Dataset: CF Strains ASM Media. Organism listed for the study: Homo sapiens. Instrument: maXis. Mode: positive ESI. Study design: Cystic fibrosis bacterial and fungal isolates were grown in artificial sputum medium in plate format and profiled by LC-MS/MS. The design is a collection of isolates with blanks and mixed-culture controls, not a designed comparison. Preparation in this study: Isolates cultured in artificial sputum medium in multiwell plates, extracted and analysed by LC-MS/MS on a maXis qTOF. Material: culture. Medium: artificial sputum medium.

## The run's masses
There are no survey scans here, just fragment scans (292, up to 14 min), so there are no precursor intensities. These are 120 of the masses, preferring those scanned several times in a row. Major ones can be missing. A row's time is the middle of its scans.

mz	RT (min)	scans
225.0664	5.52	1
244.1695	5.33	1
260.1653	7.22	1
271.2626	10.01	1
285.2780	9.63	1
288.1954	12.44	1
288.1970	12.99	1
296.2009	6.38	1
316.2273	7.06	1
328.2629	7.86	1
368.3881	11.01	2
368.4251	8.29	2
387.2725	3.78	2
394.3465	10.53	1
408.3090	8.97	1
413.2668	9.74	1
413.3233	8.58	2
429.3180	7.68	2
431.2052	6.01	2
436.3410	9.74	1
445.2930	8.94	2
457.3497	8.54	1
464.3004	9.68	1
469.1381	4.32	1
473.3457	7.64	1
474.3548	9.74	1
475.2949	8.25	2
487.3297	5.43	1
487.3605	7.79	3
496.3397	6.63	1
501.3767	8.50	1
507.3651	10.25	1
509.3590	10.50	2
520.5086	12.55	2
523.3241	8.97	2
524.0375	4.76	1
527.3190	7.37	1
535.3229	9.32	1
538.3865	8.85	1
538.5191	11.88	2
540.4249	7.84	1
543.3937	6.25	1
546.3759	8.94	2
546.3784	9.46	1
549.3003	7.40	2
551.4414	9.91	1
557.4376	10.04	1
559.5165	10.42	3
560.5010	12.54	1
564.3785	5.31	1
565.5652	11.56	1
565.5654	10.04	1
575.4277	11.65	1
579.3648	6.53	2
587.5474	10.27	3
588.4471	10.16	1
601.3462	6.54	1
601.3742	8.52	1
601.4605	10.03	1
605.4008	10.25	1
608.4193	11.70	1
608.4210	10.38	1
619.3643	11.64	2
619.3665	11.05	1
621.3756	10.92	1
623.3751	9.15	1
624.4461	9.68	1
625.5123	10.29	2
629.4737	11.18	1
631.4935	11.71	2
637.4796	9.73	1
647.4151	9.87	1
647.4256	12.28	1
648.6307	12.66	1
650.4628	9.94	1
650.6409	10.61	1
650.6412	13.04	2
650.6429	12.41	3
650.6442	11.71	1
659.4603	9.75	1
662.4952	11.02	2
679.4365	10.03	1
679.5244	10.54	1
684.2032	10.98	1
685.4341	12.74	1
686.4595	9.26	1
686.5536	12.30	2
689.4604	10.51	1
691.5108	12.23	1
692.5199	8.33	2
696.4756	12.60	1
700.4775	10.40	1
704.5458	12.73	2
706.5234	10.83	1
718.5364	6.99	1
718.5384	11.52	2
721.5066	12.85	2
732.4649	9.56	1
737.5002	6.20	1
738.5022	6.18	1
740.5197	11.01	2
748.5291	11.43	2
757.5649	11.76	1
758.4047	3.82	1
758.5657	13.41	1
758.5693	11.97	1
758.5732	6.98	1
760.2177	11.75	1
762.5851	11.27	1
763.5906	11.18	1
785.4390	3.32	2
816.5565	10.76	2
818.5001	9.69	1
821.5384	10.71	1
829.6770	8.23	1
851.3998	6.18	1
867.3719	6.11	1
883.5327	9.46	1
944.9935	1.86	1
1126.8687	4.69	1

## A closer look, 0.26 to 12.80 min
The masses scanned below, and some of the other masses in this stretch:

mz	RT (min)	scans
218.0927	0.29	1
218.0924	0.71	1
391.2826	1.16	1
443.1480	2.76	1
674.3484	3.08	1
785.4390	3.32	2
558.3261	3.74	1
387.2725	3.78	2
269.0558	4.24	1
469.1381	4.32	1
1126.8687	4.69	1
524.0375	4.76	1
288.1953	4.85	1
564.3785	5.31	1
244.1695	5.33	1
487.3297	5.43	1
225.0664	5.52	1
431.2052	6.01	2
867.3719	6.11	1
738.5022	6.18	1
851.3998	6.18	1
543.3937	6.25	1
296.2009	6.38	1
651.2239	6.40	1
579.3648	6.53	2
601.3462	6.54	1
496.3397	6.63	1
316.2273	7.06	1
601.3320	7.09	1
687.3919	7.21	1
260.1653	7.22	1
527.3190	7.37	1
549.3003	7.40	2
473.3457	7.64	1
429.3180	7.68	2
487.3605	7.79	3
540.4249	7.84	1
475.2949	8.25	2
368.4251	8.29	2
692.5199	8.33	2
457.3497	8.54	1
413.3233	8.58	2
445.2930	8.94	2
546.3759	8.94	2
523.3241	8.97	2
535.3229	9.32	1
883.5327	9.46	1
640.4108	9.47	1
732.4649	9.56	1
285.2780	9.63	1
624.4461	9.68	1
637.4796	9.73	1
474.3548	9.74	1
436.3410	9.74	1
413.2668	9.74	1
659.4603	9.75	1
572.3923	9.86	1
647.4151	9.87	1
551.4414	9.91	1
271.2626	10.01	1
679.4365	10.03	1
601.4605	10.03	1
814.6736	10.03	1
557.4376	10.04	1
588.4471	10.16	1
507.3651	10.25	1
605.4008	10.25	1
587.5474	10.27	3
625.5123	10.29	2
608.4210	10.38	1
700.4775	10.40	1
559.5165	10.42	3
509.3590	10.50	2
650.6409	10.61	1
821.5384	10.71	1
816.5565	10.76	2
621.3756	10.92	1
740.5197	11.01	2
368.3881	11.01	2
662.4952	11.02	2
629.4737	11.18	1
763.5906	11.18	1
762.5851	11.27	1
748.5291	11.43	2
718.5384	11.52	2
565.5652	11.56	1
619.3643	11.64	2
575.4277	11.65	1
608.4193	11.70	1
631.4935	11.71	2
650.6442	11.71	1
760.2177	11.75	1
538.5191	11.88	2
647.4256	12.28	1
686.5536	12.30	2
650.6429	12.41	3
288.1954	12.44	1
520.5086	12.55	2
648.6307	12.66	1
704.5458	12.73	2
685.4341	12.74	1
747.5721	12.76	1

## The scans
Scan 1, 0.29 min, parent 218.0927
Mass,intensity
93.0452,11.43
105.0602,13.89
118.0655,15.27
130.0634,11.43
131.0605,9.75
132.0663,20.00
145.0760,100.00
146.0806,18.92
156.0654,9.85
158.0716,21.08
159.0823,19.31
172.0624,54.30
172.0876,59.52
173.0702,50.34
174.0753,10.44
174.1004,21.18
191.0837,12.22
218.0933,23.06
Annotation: Ion C11H12N3O2+, likely [M+H]+ of C11H11N3O2; structure open.
Assigned peaks: 93.0452 C5H5N2+ | 118.0655 C8H8N+ | 131.0605 C8H7N2+ loss of C3H5NO2 | 145.0760 C9H9N2+ loss of C2H3NO2 | 158.0716 C9H8N3+ loss of C2H4O2 | 172.0876 C10H10N3+ loss of CH2O2 | 173.0702 C10H9N2O+ loss of CH3NO | 218.0933 C11H12N3O2+ precursor

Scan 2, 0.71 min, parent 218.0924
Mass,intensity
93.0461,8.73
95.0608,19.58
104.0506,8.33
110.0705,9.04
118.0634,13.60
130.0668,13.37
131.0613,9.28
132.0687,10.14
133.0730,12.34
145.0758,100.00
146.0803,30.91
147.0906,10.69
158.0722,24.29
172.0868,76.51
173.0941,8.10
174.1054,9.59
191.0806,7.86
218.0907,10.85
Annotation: Ion C11H12N3O2+, likely [M+H]+ of C11H11N3O2; structure open.
Assigned peaks: 93.0461 C5H5N2+ | 95.0608 C5H7N2+ | 104.0506 C7H6N+ | 110.0705 C5H8N3+ | 131.0613 C8H7N2+ loss of C3H5NO2 | 145.0758 C9H9N2+ loss of C2H3NO2 | 147.0906 C9H11N2+ loss of C2HNO2 | 158.0722 C9H8N3+ loss of C2H4O2 | 172.0868 C10H10N3+ loss of CH2O2 | 191.0806 C10H11N2O2+ loss of HCN | 218.0907 C11H12N3O2+ precursor

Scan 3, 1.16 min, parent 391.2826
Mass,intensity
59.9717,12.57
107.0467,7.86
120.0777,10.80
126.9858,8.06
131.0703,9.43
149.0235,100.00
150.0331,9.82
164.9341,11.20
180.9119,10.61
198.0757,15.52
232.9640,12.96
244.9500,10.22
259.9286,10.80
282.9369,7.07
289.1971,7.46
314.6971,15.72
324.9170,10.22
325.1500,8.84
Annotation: Tentatively Dioctyl Phthalate, CCCCCCCCOC(=O)c1ccccc1C(=O)OCCCCCCCC or a related isomer (C24H38O4, [M+H]+).
Assigned peaks: 131.0703 C6H11O3+ | 149.0235 C8H5O3+ | 289.1971 C22H25+

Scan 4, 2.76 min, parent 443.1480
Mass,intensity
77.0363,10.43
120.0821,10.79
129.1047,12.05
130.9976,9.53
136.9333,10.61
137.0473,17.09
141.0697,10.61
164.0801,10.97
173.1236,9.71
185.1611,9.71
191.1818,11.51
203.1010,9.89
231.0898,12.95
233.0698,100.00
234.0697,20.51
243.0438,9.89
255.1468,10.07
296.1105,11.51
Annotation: Fragments with one fitting formula: 141.0697 C11H9+, 120.0821 C8H10N+.

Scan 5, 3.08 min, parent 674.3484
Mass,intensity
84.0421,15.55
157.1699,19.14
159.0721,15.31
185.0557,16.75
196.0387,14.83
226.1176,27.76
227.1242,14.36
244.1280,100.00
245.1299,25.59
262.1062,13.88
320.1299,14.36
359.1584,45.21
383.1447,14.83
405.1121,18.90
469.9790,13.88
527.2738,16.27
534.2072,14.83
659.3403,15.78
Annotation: Fragments with one fitting formula: 157.1699 C9H21N2+.

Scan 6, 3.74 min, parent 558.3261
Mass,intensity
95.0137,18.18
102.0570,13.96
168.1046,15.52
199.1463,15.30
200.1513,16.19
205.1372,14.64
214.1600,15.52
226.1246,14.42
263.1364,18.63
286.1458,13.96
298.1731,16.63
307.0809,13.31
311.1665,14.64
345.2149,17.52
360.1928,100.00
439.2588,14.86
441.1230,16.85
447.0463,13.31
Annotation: Tentative composition C29H44N5O6+. This spectrum alone may not be enough to confirm it.
Structure candidates for C29H43N5O6 [M+H]+, most likely first: CC(C)C(N)C(=O)NC(C(=O)N1CCCC1C(=O)N1CCCC1C(=O)NC(Cc1ccccc1)C(=O)O)C(C)C: 41% | something else: 59%
Assigned peaks: 95.0137 C5H3O2+ | 200.1513 C8H18N5O+ | 214.1600 C15H20N+ | 226.1246 C15H16NO+ | 286.1458 C17H20NO3+ | 298.1731 C9H24N5O6+ | 311.1665 C20H23O3+ | 360.1928 C19H26N3O4+

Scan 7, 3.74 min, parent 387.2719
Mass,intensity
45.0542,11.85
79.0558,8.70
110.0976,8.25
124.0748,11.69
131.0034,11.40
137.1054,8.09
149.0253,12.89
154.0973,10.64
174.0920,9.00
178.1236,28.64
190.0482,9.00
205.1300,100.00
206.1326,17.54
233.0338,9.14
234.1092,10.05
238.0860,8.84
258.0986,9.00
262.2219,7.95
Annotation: Tentative composition C20H36N4NaO2+. This scan alone may not settle the call.
Assigned peaks: 110.0976 C7H12N+ | 124.0748 C7H10NO+ | 137.1054 C6H14N2Na+ | 154.0973 C7H12N3O+ | 174.0920 C11H12NO+ | 178.1236 C11H16NO+ | 205.1300 C10H18N2NaO+

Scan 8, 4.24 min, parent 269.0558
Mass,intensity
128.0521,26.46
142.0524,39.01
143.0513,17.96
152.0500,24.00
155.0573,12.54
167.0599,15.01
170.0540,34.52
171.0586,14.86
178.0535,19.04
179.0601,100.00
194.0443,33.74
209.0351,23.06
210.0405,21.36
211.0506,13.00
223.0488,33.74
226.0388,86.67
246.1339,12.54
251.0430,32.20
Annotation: [M+H]+ of C14H8N2O4, probably Phenazine-1,6-dicarboxylic acid, O=C(O)c1cccc2nc3c(C(=O)O)cccc3nc12.
Structure candidates for C14H8N2O4 [M+H]+, most likely first: Phenazine-1,6-dicarboxylic acid, O=C(O)c1cccc2nc3c(C(=O)O)cccc3nc12: 74% | phenazine-1,9-dicarboxylic acid, O=C(O)c1cccc2nc3cccc(C(=O)O)c3nc12: 4% | phenazine-2,8-dicarboxylic acid, O=C(O)c1ccc2nc3ccc(C(=O)O)cc3nc2c1: 4% | something else: 18%
Assigned peaks: 152.0500 C11H6N+ | 167.0599 C11H7N2+ | 179.0601 C12H7N2+ loss of C2H2O4 | 211.0506 C12H7N2O2+ loss of C2H2O2 | 223.0488 C13H7N2O2+ loss of CH2O2

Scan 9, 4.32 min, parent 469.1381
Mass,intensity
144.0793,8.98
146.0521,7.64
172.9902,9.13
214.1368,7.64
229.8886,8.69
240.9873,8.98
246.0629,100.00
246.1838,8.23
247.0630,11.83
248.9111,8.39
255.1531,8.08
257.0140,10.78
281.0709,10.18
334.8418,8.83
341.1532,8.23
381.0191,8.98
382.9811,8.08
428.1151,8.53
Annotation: Ion C26H18N6NaO2+, likely [2M+Na]+ of C13H9N3O; structure open. This ion alone may not settle the call.
Assigned peaks: 246.0629 C13H9N3NaO+

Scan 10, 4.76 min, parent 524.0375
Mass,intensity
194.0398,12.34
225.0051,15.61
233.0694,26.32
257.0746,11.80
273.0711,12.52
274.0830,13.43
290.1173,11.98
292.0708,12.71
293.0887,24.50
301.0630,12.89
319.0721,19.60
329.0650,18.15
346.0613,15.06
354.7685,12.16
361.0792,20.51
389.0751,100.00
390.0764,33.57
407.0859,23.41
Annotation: Tentative composition C19H18N5O7S3+.
Structure candidates for C19H17N5O7S3 [M+H]+, most likely first: Ceftiofur, CON=C(C(=O)NC1C(=O)N2C(C(=O)O)=C(CSC(=O)c3ccco3)CSC12)c1csc(N)n1: 25% | something else: 75%
Assigned peaks: 301.0630 C15H13N2O3S+ | 361.0792 C16H17N4O2S2+ | 389.0751 C17H17N4O3S2+

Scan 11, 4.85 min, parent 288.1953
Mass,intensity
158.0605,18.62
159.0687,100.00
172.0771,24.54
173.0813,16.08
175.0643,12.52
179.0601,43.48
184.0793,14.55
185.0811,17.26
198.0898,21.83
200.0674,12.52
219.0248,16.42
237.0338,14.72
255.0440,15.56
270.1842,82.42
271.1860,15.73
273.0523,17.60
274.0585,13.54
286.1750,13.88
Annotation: Tentative composition C18H26NO2+. Much of the strong signal is not assigned to this ion.

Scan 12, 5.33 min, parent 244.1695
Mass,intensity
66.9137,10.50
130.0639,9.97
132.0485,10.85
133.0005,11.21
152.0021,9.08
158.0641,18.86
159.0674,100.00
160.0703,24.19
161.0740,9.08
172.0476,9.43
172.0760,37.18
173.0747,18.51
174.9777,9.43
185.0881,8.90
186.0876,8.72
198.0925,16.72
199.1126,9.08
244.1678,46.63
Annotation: Ion C16H22NO+, likely [M+H]+ of C16H21NO; structure open. Class: Quinolines and derivatives.
Structure candidates for C16H21NO [M+H]+, most likely first: HHQ, CCCCCCCc1cc(=O)c2ccccc2[nH]1: 15% | 2-(5-methylhexyl)-1H-quinolin-4-one, CC(C)CCCCc1cc(=O)c2ccccc2[nH]1: 6% | something else: 79%
Assigned peaks: 130.0639 C9H8N+ | 172.0760 C11H10NO+ loss of C5H12 | 199.1126 C14H15O+ loss of C2H7N | 244.1678 C16H22NO+ precursor

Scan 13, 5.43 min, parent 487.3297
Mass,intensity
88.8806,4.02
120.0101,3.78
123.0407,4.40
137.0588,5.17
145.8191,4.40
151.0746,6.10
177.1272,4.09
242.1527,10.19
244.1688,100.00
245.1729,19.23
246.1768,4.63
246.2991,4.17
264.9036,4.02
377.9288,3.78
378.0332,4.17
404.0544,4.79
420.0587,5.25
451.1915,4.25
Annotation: Ion formula C32H43N2O2+; adduct and structure open. This scan alone may not settle the call.
Assigned peaks: 137.0588 C8H9O2+ | 151.0746 C9H11O2+ | 177.1272 C12H17O+ | 242.1527 C16H20NO+ | 244.1688 C16H22NO+

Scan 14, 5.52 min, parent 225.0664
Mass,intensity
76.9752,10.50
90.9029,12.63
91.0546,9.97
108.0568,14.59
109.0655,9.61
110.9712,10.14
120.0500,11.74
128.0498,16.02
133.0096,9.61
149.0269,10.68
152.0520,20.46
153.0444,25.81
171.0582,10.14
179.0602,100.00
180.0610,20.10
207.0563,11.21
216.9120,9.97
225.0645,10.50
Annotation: [M+H]+ of C13H8N2O2, probably phenazine-1-carboxylic acid, O=C(O)c1cccc2nc3ccccc3nc12. Class: Diazanaphthalenes.
Structure candidates for C13H8N2O2 [M+H]+, most likely first: phenazine-1-carboxylic acid, O=C(O)c1cccc2nc3ccccc3nc12: 84% | phenazine-2-carboxylic acid, O=C(O)c1ccc2nc3ccccc3nc2c1: 4% | something else: 12%
Assigned peaks: 128.0498 C9H6N+ loss of C4H3NO2 | 179.0602 C12H7N2+ loss of CH2O2 | 207.0563 C13H7N2O+ loss of H2O | 225.0645 C13H9N2O2+ precursor

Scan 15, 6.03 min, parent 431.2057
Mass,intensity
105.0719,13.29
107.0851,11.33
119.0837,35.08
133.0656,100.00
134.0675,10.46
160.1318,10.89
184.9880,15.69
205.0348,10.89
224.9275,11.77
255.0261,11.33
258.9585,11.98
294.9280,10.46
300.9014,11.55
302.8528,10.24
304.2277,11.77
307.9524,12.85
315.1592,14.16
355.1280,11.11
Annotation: Tentative composition C24H31O7+. This scan alone may not settle the call. Much of the strong signal is not assigned to this ion.

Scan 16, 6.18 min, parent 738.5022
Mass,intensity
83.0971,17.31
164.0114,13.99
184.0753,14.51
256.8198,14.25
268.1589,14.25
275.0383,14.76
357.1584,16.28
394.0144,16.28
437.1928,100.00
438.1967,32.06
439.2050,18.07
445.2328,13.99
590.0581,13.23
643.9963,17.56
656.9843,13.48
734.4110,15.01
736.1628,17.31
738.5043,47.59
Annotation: Tentative composition C41H73NO8P+. This scan alone may not settle the call.

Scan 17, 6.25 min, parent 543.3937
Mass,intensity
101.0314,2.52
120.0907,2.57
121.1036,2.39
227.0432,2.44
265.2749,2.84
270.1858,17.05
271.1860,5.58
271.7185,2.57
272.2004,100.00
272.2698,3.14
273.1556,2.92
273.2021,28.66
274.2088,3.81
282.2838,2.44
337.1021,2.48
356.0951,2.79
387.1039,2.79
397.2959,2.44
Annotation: Tentative composition C36H51N2O2+. This scan alone may not settle the call.
Assigned peaks: 270.1858 C18H24NO+ | 272.2004 C18H26NO+

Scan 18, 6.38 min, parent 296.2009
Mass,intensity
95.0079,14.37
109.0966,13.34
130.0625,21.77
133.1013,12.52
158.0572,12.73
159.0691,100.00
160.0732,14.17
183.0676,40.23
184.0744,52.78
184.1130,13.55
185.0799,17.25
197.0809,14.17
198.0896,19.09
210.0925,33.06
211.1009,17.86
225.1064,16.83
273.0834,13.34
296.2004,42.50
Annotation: Tentative formulas, best first: C20H26NO+, score 0.83. If right, neutral C20H25NO, [M+H]+. Under C20H26NO+: fragment formulas: 210.0925 C14H12NO+, 184.1130 C13H14N+, 133.1013 C10H13+.

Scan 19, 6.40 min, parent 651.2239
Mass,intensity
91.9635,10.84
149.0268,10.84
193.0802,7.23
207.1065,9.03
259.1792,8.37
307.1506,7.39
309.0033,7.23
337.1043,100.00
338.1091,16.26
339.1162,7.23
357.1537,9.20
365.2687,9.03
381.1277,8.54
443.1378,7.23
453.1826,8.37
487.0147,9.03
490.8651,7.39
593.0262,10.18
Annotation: Ion formula C36H36NaO10+; adduct and structure open. This scan alone may not settle the call.

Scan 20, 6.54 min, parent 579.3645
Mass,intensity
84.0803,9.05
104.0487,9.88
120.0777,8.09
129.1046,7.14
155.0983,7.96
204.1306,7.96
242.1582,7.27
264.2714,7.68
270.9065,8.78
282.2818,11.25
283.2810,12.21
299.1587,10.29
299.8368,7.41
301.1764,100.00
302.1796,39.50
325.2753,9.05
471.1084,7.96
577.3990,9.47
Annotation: Ion formula C34H52NaO6+; adduct and structure open. This scan alone may not settle the call.
Assigned peaks: 301.1764 C17H26NaO3+ | 325.2753 C20H37O3+

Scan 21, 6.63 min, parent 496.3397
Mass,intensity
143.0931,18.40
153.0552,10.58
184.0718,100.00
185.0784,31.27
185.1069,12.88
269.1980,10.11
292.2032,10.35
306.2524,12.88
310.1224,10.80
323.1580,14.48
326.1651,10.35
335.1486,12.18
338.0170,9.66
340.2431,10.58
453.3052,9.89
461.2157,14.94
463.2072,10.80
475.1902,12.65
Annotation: Ion formula C24H51NO7P+; adduct and structure open.

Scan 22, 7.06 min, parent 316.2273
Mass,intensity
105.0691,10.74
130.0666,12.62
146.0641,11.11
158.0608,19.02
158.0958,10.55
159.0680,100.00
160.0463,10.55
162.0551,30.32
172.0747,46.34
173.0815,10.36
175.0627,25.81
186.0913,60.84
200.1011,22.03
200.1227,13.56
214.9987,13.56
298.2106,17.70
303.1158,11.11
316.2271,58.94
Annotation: Ion C20H30NO2+, likely [M+H]+ of C20H29NO2; structure open. Class: Quinolines and derivatives.
Structure candidates for C20H29NO2 [M+H]+, most likely first: 1-hydroxy-2-undecylquinolin-4-one, CCCCCCCCCCCc1cc(=O)c2ccccc2n1O: 10% | O=c1cc(CCCCCCCCCCCO)[nH]c2ccccc12 (in silico): 4% | something else: 86%
Assigned peaks: 105.0691 C8H9+ | 158.0608 C10H8NO+ | 158.0958 C11H12N+ | 162.0551 C9H8NO2+ | 172.0747 C11H10NO+ | 186.0913 C12H12NO+ | 316.2271 C20H30NO2+ precursor

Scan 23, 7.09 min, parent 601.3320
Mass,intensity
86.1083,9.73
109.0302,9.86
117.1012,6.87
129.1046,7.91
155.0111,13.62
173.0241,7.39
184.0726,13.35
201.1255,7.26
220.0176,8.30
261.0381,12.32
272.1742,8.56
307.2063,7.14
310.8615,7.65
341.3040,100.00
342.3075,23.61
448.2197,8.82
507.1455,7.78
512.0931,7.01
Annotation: Likely the lipid LPI 18:0 (C27H53O12P, [M+H]+).
Assigned peaks: 155.0111 C3H8O5P+ | 307.2063 C22H27O+ | 341.3040 C21H41O3+

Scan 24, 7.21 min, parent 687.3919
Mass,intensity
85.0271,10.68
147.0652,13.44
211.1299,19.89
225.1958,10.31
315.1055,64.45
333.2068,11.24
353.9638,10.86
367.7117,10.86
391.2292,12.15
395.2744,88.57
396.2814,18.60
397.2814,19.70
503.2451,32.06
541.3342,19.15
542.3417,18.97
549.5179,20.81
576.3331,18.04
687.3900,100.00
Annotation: Tentative composition C33H60NaO13+.
Assigned peaks: 147.0652 C6H11O4+ | 211.1299 C10H20NaO3+ | 333.2068 C20H29O4+ | 391.2292 C17H36NaO8+ | 395.2744 C21H40NaO5+ | 541.3342 C27H50NaO9+ | 687.3900 C33H60NaO13+ precursor

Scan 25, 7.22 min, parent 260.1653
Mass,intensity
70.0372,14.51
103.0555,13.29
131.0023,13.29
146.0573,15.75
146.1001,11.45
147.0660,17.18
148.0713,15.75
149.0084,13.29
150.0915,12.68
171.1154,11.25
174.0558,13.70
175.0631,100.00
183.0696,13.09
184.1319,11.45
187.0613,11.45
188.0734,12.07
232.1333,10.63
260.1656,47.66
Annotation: [M+H]+ of C16H21NO2; best candidate, uncertain: 2-heptyl-3-hydroxy-4(1H)-Quinolone, CCCCCCCc1nc2ccccc2c(O)c1O. Class: Quinolines and derivatives.
Structure candidates for C16H21NO2 [M+H]+, most likely first: 2-heptyl-3-hydroxy-4(1H)-Quinolone, CCCCCCCc1nc2ccccc2c(O)c1O: 56% | something else: 44%
Assigned peaks: 103.0555 C8H7+ | 150.0915 C9H12NO+ | 174.0558 C10H8NO2+ loss of C6H14 | 184.1319 C10H18NO2+ loss of C6H4 | 232.1333 C14H18NO2+ loss of C2H4 | 260.1656 C16H22NO2+ precursor

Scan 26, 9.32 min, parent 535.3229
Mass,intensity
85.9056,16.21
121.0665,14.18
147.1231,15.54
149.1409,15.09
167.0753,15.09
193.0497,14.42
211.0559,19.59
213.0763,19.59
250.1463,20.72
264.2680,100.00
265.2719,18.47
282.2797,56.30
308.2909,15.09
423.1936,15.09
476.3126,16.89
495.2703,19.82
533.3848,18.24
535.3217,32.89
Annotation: Fragments with one fitting formula: 149.1409 C5H17N4O+, 147.1231 C5H15N4O+.

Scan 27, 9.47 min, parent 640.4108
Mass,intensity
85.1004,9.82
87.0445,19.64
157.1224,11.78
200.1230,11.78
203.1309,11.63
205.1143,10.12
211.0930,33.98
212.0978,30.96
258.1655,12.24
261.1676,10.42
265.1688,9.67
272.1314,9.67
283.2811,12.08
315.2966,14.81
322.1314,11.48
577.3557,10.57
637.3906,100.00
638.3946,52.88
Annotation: Fragments with one fitting formula: 87.0445 C4H7O2+, 85.1004 C6H13+.

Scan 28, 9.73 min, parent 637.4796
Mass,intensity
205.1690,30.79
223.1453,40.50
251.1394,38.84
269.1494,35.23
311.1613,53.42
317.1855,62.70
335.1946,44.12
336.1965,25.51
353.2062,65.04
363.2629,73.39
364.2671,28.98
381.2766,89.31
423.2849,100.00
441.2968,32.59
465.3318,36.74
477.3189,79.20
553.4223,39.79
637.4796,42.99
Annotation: Ion C36H65N2O7+, likely [M+H]+ of C36H64N2O7; structure open. This ion alone may not settle the call.
Assigned peaks: 205.1690 C13H21N2+ | 223.1453 C12H19N2O2+ | 251.1394 C13H19N2O3+ | 269.1494 C13H21N2O4+ | 311.1613 C15H23N2O5+ | 317.1855 C18H25N2O3+ | 335.1946 C18H27N2O4+ | 336.1965 C22H26NO2+ | 353.2062 C18H29N2O5+ | 363.2629 C21H35N2O3+ | 381.2766 C21H37N2O4+ | 423.2849 C23H39N2O5+ | 441.2968 C23H41N2O6+ | 465.3318 C26H45N2O5+ | 477.3189 C28H45O6+ | 637.4796 C36H65N2O7+ precursor

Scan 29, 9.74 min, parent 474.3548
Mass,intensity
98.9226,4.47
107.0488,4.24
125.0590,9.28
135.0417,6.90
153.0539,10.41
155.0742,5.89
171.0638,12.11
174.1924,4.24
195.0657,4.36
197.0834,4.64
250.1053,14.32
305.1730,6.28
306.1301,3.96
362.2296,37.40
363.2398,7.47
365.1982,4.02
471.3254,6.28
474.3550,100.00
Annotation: Tentative composition C29H48NO4+. This scan alone may not settle the call.
Assigned peaks: 107.0488 C7H7O+ | 125.0590 C7H9O2+ | 153.0539 C8H9O3+ | 171.0638 C8H11O4+ | 195.0657 C10H11O4+ | 305.1730 C18H25O4+ | 362.2296 C21H32NO4+ | 474.3550 C29H48NO4+ precursor

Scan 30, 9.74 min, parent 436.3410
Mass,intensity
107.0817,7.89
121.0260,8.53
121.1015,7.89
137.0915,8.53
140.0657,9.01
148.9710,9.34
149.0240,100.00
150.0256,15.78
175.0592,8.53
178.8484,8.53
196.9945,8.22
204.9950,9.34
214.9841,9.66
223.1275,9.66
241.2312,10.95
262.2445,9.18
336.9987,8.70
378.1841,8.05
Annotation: Tentative composition C26H46NO4+.
Assigned peaks: 121.1015 C9H13+ | 149.0240 C8H5O3+

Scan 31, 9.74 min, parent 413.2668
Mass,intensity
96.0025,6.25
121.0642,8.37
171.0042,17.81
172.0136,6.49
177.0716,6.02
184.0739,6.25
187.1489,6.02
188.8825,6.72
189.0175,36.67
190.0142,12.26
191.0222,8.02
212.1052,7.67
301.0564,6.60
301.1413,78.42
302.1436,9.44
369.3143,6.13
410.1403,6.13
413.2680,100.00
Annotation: Tentatively Dioctyl Phthalate, CCCCCCCCOC(=O)c1ccccc1C(=O)OCCCCCCCC or a related isomer (C24H38O4, [M+Na]+). Class: Benzene and substituted derivatives.
Structure candidates for C24H38O4 [M+Na]+, most likely first: Dioctyl Phthalate, CCCCCCCCOC(=O)c1ccccc1C(=O)OCCCCCCCC: 34% | Diisooctyl phthalate, CC(C)CCCCCOC(=O)c1ccccc1C(=O)OCCCCCC(C)C: 24% | something else: 42%
Assigned peaks: 121.0642 C8H9O+ | 187.1489 C14H19+ | 301.1413 C16H22NaO4+ | 413.2680 C24H38NaO4+ precursor

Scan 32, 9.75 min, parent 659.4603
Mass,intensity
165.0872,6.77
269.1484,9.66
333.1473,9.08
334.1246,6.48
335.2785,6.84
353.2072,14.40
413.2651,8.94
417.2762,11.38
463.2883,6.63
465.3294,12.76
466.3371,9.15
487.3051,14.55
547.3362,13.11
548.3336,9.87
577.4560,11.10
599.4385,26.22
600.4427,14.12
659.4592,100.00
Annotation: Elutes with scan 28, and together they fit one molecule, C36H64N2O7, as [M+H]+ there and [M+Na]+ here. That would make the ion C36H64N2NaO7+.
Assigned peaks: 165.0872 C5H13N2O4+ | 335.2785 C18H39O5+ | 417.2762 C24H37N2O4+ | 487.3051 C27H44NaO6+ | 547.3362 C28H48N2NaO7+ | 599.4385 C34H60N2NaO5+ loss of C2H4O2 | 659.4592 C36H64N2NaO7+ precursor

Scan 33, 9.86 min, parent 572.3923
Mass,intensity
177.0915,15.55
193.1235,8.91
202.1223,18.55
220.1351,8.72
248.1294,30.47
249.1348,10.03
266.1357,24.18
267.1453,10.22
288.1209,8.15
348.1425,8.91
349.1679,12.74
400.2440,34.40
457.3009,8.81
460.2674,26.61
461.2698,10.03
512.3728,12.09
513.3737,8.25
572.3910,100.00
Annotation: Neutral losses: C2H4O2 to 512.3728.

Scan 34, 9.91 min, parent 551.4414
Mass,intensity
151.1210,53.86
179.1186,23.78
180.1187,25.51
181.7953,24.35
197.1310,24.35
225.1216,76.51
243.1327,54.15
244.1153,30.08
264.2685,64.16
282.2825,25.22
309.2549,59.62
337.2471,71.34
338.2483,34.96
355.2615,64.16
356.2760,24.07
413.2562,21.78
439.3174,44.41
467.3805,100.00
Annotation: Tentative composition C32H59N2O5+. This scan alone may not settle the call.
Assigned peaks: 179.1186 C10H15N2O+ | 197.1310 C15H17+ | 225.1216 C11H17N2O3+ | 243.1327 C11H19N2O4+ | 264.2685 C18H34N+ | 309.2549 C18H33N2O2+ | 337.2471 C19H33N2O3+ | 355.2615 C19H35N2O4+ | 439.3174 C24H43N2O5+ | 467.3805 C27H51N2O4+ loss of C5H8O

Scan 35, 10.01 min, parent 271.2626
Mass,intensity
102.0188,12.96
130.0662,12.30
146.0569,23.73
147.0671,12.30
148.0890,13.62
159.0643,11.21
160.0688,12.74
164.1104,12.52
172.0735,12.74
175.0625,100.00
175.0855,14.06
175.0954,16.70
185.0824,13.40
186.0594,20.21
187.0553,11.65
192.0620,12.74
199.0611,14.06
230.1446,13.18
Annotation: Unassigned.

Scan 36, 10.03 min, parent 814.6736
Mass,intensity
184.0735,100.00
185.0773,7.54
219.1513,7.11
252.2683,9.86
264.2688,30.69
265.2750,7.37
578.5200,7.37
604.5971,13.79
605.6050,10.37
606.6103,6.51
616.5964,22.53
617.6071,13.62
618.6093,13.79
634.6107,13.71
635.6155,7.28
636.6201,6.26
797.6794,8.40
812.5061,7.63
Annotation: The ion is best explained as C47H93NO7P+.
Assigned peaks: 184.0735 C5H15NO4P+ | 252.2683 C17H34N+ | 264.2688 C18H34N+ | 605.6050 C44H77+ | 617.6071 C45H77+ | 635.6155 C45H79O+

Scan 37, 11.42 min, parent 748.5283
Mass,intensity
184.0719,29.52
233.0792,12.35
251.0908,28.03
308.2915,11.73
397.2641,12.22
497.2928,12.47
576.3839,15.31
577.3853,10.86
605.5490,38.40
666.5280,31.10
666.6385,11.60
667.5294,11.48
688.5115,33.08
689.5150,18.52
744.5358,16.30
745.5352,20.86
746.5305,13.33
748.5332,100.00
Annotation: Precursor ion composition C43H75NO7P+; no structure assigned.
Assigned peaks: 184.0719 C5H15NO4P+ | 576.3839 C33H55NO5P+ | 605.5490 C39H73O4+

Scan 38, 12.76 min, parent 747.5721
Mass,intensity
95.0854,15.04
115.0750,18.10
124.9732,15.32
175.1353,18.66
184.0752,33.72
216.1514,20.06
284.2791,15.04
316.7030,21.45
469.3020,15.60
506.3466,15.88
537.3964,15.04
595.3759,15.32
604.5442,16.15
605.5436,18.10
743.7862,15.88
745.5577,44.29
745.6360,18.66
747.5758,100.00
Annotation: Fragments with one fitting formula: 95.0854 C7H11+.

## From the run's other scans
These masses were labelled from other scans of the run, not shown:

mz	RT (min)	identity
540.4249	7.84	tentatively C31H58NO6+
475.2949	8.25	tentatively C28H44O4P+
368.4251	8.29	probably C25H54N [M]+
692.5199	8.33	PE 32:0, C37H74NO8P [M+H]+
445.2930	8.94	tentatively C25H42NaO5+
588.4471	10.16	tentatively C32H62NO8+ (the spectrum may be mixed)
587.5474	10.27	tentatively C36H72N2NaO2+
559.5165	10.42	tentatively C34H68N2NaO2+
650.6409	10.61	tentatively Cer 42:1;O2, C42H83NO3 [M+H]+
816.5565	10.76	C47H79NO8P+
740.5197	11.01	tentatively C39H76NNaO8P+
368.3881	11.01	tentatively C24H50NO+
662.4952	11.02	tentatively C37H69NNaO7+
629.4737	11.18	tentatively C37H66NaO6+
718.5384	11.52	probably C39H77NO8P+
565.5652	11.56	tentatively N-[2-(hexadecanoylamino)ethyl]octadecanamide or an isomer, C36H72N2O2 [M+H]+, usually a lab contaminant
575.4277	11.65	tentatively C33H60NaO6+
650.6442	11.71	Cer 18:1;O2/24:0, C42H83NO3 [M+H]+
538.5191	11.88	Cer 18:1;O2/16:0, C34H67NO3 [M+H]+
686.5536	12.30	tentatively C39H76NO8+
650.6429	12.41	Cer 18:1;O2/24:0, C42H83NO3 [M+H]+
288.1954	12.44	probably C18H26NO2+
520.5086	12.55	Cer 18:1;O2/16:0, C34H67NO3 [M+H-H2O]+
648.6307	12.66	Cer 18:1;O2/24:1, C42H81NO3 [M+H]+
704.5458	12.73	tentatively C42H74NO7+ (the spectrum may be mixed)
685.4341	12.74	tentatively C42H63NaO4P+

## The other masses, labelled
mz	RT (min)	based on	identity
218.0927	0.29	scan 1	probably C11H11N3O2 [M+H]+
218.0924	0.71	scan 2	probably C11H11N3O2 [M+H]+
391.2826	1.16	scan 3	tentatively Dioctyl Phthalate or an isomer, C24H38O4 [M+H]+, usually a lab contaminant
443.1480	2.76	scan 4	unlabelled
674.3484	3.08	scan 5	unlabelled
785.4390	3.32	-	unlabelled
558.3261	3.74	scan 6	tentatively C29H44N5O6+
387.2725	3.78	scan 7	tentatively C20H36N4NaO2+
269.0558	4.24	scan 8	likely Phenazine-1,6-dicarboxylic acid, C14H8N2O4 [M+H]+
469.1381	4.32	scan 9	probably C13H9N3O [2M+Na]+
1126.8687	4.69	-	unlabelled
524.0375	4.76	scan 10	tentatively C19H18N5O7S3+
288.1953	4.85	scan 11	tentatively C18H26NO2+ (the spectrum may be mixed)
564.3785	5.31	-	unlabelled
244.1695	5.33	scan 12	probably C16H21NO [M+H]+
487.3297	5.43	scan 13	probably C32H43N2O2+
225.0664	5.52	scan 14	likely phenazine-1-carboxylic acid, C13H8N2O2 [M+H]+
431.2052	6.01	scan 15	tentatively C24H31O7+ (the spectrum may be mixed)
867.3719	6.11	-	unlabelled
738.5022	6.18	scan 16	tentatively C41H73NO8P+
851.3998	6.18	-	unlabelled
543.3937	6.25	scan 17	tentatively C36H51N2O2+
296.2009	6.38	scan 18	unlabelled
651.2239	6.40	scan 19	probably C36H36NaO10+
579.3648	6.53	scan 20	probably C34H52NaO6+
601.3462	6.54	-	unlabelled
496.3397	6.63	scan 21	probably C24H51NO7P+
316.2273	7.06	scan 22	probably C20H29NO2 [M+H]+
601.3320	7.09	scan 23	likely LPI 18:0, C27H53O12P [M+H]+
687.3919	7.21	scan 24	tentatively C33H60NaO13+
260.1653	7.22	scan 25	tentatively 2-heptyl-3-hydroxy-4(1H)-Quinolone, C16H21NO2 [M+H]+
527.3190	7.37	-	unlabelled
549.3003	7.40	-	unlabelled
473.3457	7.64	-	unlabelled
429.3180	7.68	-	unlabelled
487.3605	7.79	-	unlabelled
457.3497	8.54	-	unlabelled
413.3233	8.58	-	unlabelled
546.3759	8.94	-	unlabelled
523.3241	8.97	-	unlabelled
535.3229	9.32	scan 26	unlabelled
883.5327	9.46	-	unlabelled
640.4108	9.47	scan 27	unlabelled
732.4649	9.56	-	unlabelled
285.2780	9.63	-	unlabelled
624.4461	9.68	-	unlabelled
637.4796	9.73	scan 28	probably C36H64N2O7 [M+H]+
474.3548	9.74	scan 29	tentatively C29H48NO4+
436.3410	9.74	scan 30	tentatively C26H46NO4+
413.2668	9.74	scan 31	tentatively Dioctyl Phthalate or an isomer, C24H38O4 [M+Na]+, usually a lab contaminant
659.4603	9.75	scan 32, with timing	probably [M+Na]+ of the molecule that gives 637.4796 (C36H64N2O7)
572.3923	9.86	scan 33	unlabelled
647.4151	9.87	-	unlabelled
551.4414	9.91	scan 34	tentatively C32H59N2O5+
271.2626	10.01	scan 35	unlabelled
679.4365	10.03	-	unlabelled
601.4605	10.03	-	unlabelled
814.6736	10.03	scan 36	C47H93NO7P+
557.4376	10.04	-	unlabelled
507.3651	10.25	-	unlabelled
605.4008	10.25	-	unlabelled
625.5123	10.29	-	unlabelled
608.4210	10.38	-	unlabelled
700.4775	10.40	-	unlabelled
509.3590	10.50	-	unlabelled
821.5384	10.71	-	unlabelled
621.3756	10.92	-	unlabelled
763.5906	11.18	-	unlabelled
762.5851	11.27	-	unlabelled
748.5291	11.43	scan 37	C43H75NO7P+
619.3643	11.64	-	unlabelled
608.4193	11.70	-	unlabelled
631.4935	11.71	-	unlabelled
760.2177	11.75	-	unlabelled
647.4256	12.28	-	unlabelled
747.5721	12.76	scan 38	unlabelled

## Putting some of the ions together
- At 9.73 min, 2 masses probably come from one molecule, C36H64N2O7: 637.4796 [M+H]+ and 659.4603 [M+Na]+.